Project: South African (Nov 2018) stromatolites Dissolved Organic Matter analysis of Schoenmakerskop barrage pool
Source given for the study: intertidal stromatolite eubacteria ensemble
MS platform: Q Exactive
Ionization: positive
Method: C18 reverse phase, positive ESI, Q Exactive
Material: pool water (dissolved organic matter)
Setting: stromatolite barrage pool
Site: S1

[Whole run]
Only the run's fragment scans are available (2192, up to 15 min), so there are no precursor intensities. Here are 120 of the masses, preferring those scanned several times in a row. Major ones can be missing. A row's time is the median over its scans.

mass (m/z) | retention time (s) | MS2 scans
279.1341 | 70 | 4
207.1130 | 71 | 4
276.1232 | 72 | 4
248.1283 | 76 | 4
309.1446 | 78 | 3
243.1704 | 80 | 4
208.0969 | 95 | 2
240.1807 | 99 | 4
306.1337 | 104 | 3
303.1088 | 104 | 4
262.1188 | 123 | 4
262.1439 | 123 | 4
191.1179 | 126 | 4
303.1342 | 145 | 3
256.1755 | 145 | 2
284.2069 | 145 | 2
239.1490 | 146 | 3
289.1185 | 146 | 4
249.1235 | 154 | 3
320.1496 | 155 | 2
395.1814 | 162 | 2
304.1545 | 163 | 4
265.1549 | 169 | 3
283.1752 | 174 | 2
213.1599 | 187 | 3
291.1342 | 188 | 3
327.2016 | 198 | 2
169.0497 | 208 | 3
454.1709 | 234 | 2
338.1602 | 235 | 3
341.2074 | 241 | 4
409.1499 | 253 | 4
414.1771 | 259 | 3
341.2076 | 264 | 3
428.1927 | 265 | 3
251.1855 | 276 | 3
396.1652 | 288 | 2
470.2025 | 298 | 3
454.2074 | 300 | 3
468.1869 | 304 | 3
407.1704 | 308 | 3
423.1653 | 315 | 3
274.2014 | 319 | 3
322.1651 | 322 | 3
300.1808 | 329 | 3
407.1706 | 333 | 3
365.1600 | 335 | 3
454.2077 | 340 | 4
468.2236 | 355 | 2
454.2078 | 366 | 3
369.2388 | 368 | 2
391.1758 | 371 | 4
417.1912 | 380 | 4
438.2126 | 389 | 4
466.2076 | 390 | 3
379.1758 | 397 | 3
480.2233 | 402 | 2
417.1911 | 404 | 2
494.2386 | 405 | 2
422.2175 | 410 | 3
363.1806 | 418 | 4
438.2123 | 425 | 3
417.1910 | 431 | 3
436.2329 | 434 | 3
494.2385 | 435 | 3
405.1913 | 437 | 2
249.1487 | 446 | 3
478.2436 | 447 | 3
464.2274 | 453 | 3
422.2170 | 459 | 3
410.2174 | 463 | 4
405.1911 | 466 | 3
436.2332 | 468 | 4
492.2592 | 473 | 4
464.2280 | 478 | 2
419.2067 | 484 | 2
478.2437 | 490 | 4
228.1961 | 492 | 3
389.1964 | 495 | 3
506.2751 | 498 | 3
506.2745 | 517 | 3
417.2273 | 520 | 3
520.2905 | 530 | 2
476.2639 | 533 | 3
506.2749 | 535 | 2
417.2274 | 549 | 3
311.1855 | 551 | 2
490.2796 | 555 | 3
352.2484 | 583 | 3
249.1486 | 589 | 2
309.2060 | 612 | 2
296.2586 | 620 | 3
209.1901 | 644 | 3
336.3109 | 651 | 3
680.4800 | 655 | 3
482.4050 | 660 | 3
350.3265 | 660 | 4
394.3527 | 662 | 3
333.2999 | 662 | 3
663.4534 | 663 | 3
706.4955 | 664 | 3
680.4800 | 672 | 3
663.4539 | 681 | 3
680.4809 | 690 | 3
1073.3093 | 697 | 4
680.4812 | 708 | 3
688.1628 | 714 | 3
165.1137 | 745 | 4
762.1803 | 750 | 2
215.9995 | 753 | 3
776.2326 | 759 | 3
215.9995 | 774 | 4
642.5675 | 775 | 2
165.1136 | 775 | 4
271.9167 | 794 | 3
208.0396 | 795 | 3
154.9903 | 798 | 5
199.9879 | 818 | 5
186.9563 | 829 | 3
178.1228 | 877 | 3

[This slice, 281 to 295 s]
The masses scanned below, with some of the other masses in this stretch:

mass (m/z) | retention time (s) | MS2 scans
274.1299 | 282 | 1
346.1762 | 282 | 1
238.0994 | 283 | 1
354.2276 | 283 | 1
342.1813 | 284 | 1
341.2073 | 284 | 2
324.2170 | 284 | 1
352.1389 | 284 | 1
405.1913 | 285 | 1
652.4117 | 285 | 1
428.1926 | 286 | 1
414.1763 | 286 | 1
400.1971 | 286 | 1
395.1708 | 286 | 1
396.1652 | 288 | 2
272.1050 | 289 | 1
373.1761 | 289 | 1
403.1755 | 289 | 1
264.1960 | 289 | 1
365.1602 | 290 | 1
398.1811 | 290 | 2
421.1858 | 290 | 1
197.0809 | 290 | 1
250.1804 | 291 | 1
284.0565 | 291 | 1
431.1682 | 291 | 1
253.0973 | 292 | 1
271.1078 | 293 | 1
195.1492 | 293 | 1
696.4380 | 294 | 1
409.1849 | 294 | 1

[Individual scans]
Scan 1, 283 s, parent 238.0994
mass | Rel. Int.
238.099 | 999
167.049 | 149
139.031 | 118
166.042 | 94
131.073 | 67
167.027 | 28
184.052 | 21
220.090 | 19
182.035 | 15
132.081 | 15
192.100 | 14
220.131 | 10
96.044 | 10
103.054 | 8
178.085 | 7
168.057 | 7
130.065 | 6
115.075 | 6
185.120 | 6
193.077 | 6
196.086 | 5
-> The ion is C13H17ClNO+. Likely class: Oxazinanes.
Peak assignments:
  96.044 C5H6NO+
  103.054 C8H7+
  130.065 C9H8N+
  131.073 C9H9N+•
  132.081 C9H10N+
  139.031 C8H8Cl+ (loss of C5H9NO)
  166.042 C9H9ClN+ (loss of C4H8O)
  167.049 C9H10ClN+•
  168.057 C9H11ClN+ (loss of C4H6O)
  184.052 C9H11ClNO+ (loss of C4H6)
  193.077 C12H14Cl+ (loss of CH3NO)
  238.099 C13H17ClNO+ precursor

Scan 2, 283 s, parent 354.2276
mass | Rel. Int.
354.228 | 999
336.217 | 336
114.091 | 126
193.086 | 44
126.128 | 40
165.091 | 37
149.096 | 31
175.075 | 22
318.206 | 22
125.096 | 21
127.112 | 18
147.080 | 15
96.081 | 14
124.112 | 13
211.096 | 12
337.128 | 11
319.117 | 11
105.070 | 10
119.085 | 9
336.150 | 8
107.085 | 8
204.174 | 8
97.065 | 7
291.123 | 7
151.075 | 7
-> Ion C19H32NO5+, likely [M+H]+ of C19H31NO5; structure open.
Peak assignments:
  96.081 C6H10N+
  114.091 C6H12NO+
  125.096 C8H13O+
  126.128 C8H16N+
  127.112 C8H15O+
  147.080 C10H11O+
  149.096 C10H13O+
  165.091 C10H13O2+
  175.075 C11H11O2+
  193.086 C11H13O3+
  318.206 C19H28NO3+ (loss of 2 H2O)
  336.217 C19H30NO4+ (loss of H2O)
  354.228 C19H32NO5+ precursor

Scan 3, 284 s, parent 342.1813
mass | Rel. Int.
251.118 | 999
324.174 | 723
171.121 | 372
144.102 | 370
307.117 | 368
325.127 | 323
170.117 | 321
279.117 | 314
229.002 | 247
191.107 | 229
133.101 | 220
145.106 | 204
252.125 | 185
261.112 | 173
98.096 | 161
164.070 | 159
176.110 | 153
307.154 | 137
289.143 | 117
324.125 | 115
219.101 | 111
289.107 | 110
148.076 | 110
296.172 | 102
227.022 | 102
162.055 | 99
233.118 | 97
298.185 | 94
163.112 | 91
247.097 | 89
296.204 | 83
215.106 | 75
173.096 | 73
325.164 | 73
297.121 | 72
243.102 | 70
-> Mass differences fit C3H9NO2 to 251.118. Fragments with one fitting formula: 170.117 C9H16NO2+, 163.112 C11H15O+, 144.102 C7H14NO2+, 133.101 C10H13+, 98.096 C6H12N+. No formula scored well. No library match.

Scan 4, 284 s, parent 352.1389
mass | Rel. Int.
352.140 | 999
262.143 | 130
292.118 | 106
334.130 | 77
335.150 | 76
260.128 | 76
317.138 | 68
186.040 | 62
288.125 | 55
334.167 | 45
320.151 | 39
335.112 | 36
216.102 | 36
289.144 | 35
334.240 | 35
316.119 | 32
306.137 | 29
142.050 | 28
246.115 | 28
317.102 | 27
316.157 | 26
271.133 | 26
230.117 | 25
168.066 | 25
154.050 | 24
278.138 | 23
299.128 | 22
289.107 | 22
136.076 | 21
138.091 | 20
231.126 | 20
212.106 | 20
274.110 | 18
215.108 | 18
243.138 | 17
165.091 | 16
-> The ion is C17H22NO7+.
Peak assignments:
  136.076 C8H10NO+
  138.091 C8H12NO+
  142.050 C6H8NO3+
  154.050 C7H8NO3+
  165.091 C10H13O2+
  168.066 C8H10NO3+
  186.040 C7H8NO5+
  212.106 C14H14NO+
  216.102 C13H14NO2+
  230.117 C14H16NO2+
  231.126 C14H17NO2+•
  243.138 C16H19O2+
  260.128 C15H18NO3+ (loss of C2H4O4)
  262.143 C15H20NO3+ (loss of C2H2O4)
  278.138 C15H20NO4+ (loss of C2H2O3)
  289.107 C16H17O5+ (loss of CH5NO2)
  292.118 C15H18NO5+ (loss of C2H4O2)
  316.119 C17H18NO5+ (loss of 2 H2O)
  317.102 C17H17O6+ (loss of H2O + NH3)
  334.130 C17H20NO6+ (loss of H2O)
  335.112 C17H19O7+ (loss of NH3)
  352.140 C17H22NO7+ precursor

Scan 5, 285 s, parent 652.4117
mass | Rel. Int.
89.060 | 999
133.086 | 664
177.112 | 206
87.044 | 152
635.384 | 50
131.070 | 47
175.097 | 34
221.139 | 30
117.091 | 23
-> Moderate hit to HO-PEG14-OH, OCCOCCOCCOCCOCCOCCOCCOCCOCCOCCOCCOCCOCCOCCO; C28H58O15 as [M+NH4]+. The formula is firmer than the structure.
Peak assignments:
  87.044 C4H7O2+
  89.060 C4H9O2+
  117.091 C6H13O2+
  131.070 C6H11O3+
  133.086 C6H13O3+
  175.097 C8H15O4+
  177.112 C8H17O4+
  221.139 C10H21O5+

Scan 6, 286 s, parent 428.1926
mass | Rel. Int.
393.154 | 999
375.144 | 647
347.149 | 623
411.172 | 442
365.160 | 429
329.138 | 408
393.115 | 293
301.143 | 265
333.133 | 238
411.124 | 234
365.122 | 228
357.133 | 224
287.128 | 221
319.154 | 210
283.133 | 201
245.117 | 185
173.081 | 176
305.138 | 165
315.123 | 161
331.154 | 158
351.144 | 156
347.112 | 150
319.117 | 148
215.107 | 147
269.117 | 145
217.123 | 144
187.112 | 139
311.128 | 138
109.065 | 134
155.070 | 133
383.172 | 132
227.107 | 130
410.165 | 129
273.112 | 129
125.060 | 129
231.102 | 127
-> Ion C20H30NO9+, likely [M+NH4]+ of C20H26O9; structure open.
Peak assignments:
  109.065 C7H9O+
  125.060 C7H9O2+
  155.070 C8H11O3+
  173.081 C8H13O4+
  187.112 C13H15O+
  215.107 C14H15O2+
  227.107 C15H15O2+
  231.102 C14H15O3+
  245.117 C15H17O3+
  269.117 C17H17O3+
  283.133 C18H19O3+
  287.128 C17H19O4+
  301.143 C18H21O4+
  305.138 C17H21O5+
  311.128 C19H19O4+
  315.123 C18H19O5+
  319.117 C17H19O6+
  319.154 C18H23O5+
  329.138 C19H21O5+
  331.154 C19H23O5+
  333.133 C18H21O6+
  347.112 C18H19O7+
  347.149 C19H23O6+
  351.144 C18H23O7+ (loss of C2H7NO2)
  357.133 C20H21O6+
  365.160 C19H25O7+ (loss of CH5NO2)
  375.144 C20H23O7+ (loss of 2 H2O + NH3)
  393.154 C20H25O8+ (loss of H2O + NH3)

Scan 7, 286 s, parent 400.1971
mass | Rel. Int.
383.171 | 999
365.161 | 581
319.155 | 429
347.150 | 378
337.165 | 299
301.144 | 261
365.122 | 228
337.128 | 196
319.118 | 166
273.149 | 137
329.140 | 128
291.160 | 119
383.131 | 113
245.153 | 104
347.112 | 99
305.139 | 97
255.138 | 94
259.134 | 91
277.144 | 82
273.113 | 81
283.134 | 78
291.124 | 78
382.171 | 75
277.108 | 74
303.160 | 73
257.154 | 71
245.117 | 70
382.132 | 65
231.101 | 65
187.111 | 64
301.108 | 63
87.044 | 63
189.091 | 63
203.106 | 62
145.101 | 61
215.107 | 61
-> Ion C19H30NO8+, likely [M+NH4]+ of C19H26O8; structure open.
Peak assignments:
  87.044 C4H7O2+
  145.101 C11H13+
  187.111 C13H15O+
  189.091 C12H13O2+
  203.106 C13H15O2+
  215.107 C14H15O2+
  245.153 C16H21O2+
  255.138 C17H19O2+
  257.154 C17H21O2+
  259.134 C16H19O3+
  273.149 C17H21O3+
  277.144 C16H21O4+
  283.134 C18H19O3+
  291.124 C16H19O5+
  291.160 C17H23O4+
  301.144 C18H21O4+
  303.160 C18H23O4+
  305.139 C17H21O5+
  319.118 C17H19O6+
  319.155 C18H23O5+
  337.128 C17H21O7+
  337.165 C18H25O6+ (loss of CH5NO2)
  347.150 C19H23O6+ (loss of 2 H2O + NH3)
  383.171 C19H27O8+ (loss of NH3)

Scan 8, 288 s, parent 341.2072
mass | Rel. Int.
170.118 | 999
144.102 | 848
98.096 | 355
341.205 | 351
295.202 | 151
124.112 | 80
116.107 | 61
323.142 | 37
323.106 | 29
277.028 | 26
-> [M+H]+ of C17H28N2O5: Perindoprilat, CCCC(NC(C)C(=O)N1C(C(=O)O)CC2CCCCC21)C(=O)O, or an isomer much like it. Likely class: Carboxylic acids and derivatives.
Peak assignments:
  98.096 C6H12N+
  116.107 C6H14NO+
  124.112 C8H14N+
  144.102 C7H14NO2+
  170.118 C9H16NO2+
  295.202 C16H27N2O3+ (loss of CH2O2)
  341.205 C17H29N2O5+ precursor

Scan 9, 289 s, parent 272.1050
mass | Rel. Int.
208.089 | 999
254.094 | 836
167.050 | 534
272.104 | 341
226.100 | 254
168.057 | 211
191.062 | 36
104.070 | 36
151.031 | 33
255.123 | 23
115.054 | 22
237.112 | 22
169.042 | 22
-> Ion C13H19ClNO3+, likely [M+H]+ of C13H18ClNO3; structure open. Likely class: Carboxylic acids and derivatives.
Structure candidates for C13H18ClNO3 [M+H]+, most likely first:
  CCC(NC(C)C(O)c1ccc(Cl)cc1)C(=O)O: 0.47
  CCC(NCC(O)c1ccc(Cl)c(C)c1)C(=O)O: 0.03
  other: 0.50
Peak assignments:
  167.050 C9H10ClN+•
  168.057 C9H11ClN+
  208.089 C12H15ClN+ (loss of CH2O2 + H2O)
  226.100 C12H17ClNO+ (loss of CH2O2)
  254.094 C13H17ClNO2+ (loss of H2O)
  272.104 C13H19ClNO3+ precursor

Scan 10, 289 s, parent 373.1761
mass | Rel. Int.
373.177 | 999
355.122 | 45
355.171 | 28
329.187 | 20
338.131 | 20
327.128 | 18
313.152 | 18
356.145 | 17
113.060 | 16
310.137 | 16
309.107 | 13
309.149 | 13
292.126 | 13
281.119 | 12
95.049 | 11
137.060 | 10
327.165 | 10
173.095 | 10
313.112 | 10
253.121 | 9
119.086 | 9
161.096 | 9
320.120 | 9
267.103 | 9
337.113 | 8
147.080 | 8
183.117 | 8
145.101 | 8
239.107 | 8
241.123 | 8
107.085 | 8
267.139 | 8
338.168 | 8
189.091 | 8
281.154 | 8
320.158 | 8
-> Ion formula probably C20H25N2O5+.

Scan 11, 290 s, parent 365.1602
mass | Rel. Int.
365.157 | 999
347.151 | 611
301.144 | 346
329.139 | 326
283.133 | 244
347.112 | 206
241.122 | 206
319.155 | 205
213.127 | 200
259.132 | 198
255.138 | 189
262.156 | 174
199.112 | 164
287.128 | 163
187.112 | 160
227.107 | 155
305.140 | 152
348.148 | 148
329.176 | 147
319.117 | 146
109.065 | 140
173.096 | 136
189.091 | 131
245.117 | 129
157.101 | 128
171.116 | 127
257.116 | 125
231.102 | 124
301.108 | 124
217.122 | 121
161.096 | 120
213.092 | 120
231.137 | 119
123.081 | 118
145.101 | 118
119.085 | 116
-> Comes out with scan 7, and the two masses fit one molecule, C19H26O8, as [M+NH4]+ there and [M+H-H2O]+ here. The ion is then C19H25O7+.
Peak assignments:
  109.065 C7H9O+
  119.085 C9H11+
  123.081 C8H11O+
  145.101 C11H13+
  157.101 C12H13+
  161.096 C11H13O+
  171.116 C13H15+
  173.096 C12H13O+
  187.112 C13H15O+
  189.091 C12H13O2+
  199.112 C14H15O+
  213.092 C14H13O2+
  213.127 C15H17O+
  217.122 C14H17O2+
  227.107 C15H15O2+
  231.102 C14H15O3+
  231.137 C15H19O2+
  241.122 C16H17O2+
  245.117 C15H17O3+
  255.138 C17H19O2+
  259.132 C16H19O3+
  262.156 C16H22O3+•
  283.133 C18H19O3+
  287.128 C17H19O4+ (loss of C2H6O3)
  301.144 C18H21O4+ (loss of CH2O2 + H2O)
  319.117 C17H19O6+ (loss of C2H6O)
  329.139 C19H21O5+ (loss of 2 H2O)
  365.157 C19H25O7+ precursor

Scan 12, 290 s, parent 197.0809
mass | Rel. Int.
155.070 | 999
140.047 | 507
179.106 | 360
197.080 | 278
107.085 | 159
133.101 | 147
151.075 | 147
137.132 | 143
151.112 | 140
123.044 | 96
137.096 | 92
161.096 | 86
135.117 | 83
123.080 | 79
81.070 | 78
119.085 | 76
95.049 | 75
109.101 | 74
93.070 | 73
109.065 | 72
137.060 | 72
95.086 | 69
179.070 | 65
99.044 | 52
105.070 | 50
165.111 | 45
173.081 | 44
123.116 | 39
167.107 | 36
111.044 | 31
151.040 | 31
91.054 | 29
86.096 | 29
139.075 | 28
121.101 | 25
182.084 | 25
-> Ion C10H13O4+, likely [M+H]+ of C10H12O4; structure open.
Structure candidates for C10H12O4 [M+H]+, most likely first:
  3',5'-Dimethoxy-4'-hydroxyacetophenone, COc1cc(C(C)=O)cc(OC)c1O: 0.15
  1-(3-hydroxy-4,5-dimethoxyphenyl)ethanone, COc1cc(C(C)=O)cc(O)c1OC: 0.04
  other: 0.81
Peak assignments:
  81.070 C6H9+
  93.070 C7H9+
  95.049 C6H7O+
  95.086 C7H11+
  99.044 C5H7O2+ (loss of C5H6O2)
  105.070 C8H9+ (loss of C2H4O4)
  107.085 C8H11+ (loss of C2H2O4)
  109.065 C7H9O+ (loss of C3H4O3)
  109.101 C8H13+ (loss of C2O4)
  119.085 C9H11+ (loss of CH2O4)
  123.044 C7H7O2+ (loss of C3H6O2)
  123.080 C8H11O+ (loss of C2H2O3)
  137.060 C8H9O2+ (loss of C2H4O2)
  140.047 C7H8O3+•
  151.075 C9H11O2+ (loss of CH2O2)
  155.070 C8H11O3+ (loss of C2H2O)
  179.070 C10H11O3+ (loss of H2O)
  197.080 C10H13O4+ precursor

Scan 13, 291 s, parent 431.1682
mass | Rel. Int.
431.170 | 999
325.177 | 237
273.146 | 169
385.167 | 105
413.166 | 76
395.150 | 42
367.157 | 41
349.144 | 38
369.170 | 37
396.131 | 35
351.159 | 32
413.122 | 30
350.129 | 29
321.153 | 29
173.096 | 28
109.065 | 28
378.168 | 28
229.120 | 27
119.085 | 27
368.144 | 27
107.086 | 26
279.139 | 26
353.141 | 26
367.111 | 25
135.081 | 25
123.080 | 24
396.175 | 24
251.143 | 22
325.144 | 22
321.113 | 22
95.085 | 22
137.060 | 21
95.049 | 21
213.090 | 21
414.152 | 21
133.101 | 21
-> Mass differences fit H2O + NH3 to 396.131. Fragments with one fitting formula: 137.060 C8H9O2+, 135.081 C9H11O+, 133.101 C10H13+, 123.080 C8H11O+, 119.085 C9H11+, 109.065 C7H9O+, 107.086 C8H11+, 95.085 C7H11+, 95.049 C6H7O+. No formula scored well. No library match.

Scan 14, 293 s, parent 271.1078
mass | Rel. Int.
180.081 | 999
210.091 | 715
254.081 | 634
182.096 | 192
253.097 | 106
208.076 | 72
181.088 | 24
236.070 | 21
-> Neutral formula C15H14N2O3 ([M+H]+); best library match 10,11-Dihydro-10,11-dihydroxycarbamazepine, SMILES NC(=O)N1c2ccccc2C(O)C(O)c2ccccc21. Belongs to Organoheterocyclic compounds / Benzazepines.
Peak assignments:
  180.081 C13H10N+ (loss of C2H5NO3)
  182.096 C13H12N+ (loss of C2H3NO3)
  208.076 C14H10NO+ (loss of CH5NO2)
  210.091 C14H12NO+ (loss of CH3NO2)
  236.070 C15H10NO2+ (loss of H2O + NH3)
  253.097 C15H13N2O2+ (loss of H2O)
  254.081 C15H12NO3+ (loss of NH3)

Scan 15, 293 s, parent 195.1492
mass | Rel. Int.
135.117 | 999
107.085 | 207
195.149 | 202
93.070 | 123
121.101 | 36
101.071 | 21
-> The ion is C11H19N2O+.
Peak assignments:
  93.070 C7H9+
  107.085 C8H11+ (loss of C3H8N2O)
  135.117 C10H15+ (loss of CH4N2O)
  195.149 C11H19N2O+ precursor

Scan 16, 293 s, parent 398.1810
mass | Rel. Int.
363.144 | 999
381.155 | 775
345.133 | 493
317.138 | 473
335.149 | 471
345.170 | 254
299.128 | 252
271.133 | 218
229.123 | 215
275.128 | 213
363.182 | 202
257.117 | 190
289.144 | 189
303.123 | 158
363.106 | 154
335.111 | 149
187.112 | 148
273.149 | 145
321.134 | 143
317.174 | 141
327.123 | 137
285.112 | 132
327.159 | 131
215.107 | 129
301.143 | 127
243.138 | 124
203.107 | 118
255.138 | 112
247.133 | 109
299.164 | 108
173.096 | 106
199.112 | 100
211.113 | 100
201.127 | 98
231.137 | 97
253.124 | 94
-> Ion C19H28NO8+, likely [M+NH4]+ of C19H24O8; structure open.
Peak assignments:
  173.096 C12H13O+
  187.112 C13H15O+
  199.112 C14H15O+
  201.127 C14H17O+
  203.107 C13H15O2+
  211.113 C15H15O+
  215.107 C14H15O2+
  229.123 C15H17O2+
  231.137 C15H19O2+
  243.138 C16H19O2+
  247.133 C15H19O3+
  255.138 C17H19O2+
  257.117 C16H17O3+
  271.133 C17H19O3+
  273.149 C17H21O3+
  275.128 C16H19O4+
  285.112 C17H17O4+
  289.144 C17H21O4+
  299.128 C18H19O4+
  301.143 C18H21O4+
  303.123 C17H19O5+
  317.138 C18H21O5+
  321.134 C17H21O6+ (loss of C2H7NO2)
  327.123 C19H19O5+
  335.111 C17H19O7+
  335.149 C18H23O6+ (loss of CH5NO2)
  345.133 C19H21O6+ (loss of 2 H2O + NH3)
  363.144 C19H23O7+ (loss of H2O + NH3)
  381.155 C19H25O8+ (loss of NH3)

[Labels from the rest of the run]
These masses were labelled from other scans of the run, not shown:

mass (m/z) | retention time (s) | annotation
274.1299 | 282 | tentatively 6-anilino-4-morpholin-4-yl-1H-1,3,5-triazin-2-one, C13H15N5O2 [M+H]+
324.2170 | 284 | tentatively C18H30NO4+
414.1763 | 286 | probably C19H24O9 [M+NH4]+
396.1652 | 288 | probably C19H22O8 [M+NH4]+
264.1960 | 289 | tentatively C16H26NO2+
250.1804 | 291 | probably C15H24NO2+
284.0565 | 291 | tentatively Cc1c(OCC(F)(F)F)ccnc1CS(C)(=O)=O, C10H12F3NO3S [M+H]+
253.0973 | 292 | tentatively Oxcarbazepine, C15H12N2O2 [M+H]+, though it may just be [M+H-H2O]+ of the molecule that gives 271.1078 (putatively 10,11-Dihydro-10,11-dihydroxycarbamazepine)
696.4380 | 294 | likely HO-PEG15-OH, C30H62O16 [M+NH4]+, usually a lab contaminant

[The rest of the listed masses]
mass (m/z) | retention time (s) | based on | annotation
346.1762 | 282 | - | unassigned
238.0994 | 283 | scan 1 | C13H17ClNO+
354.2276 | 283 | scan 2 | probably C19H31NO5 [M+H]+
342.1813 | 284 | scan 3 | unassigned
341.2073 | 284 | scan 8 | Perindoprilat or an isomer, C17H28N2O5 [M+H]+
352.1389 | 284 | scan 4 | C17H22NO7+
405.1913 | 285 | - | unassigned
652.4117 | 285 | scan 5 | tentatively HO-PEG14-OH or an isomer, C28H58O15 [M+NH4]+, usually a lab contaminant
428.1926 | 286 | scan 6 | probably C20H26O9 [M+NH4]+
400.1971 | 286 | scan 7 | probably C19H26O8 [M+NH4]+
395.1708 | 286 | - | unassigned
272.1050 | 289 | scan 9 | probably C13H18ClNO3 [M+H]+
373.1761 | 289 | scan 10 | tentatively C20H25N2O5+
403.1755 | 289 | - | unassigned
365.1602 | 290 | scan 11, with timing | probably [M+H-H2O]+ of the molecule that gives 400.1971 (C19H26O8)
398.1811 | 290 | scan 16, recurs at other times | probably C19H24O8 [M+NH4]+ (perhaps background, or a peak's tail)
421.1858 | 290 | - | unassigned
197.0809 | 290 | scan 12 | probably C10H12O4 [M+H]+
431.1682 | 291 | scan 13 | unassigned
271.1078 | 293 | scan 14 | putatively 10,11-Dihydro-10,11-dihydroxycarbamazepine, C15H14N2O3 [M+H]+
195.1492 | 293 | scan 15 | C11H19N2O+
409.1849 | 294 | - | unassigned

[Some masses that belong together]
- At 286 s, 2 masses probably come from one molecule, C19H26O8: 400.1971 [M+NH4]+ and 365.1602 [M+H-H2O]+.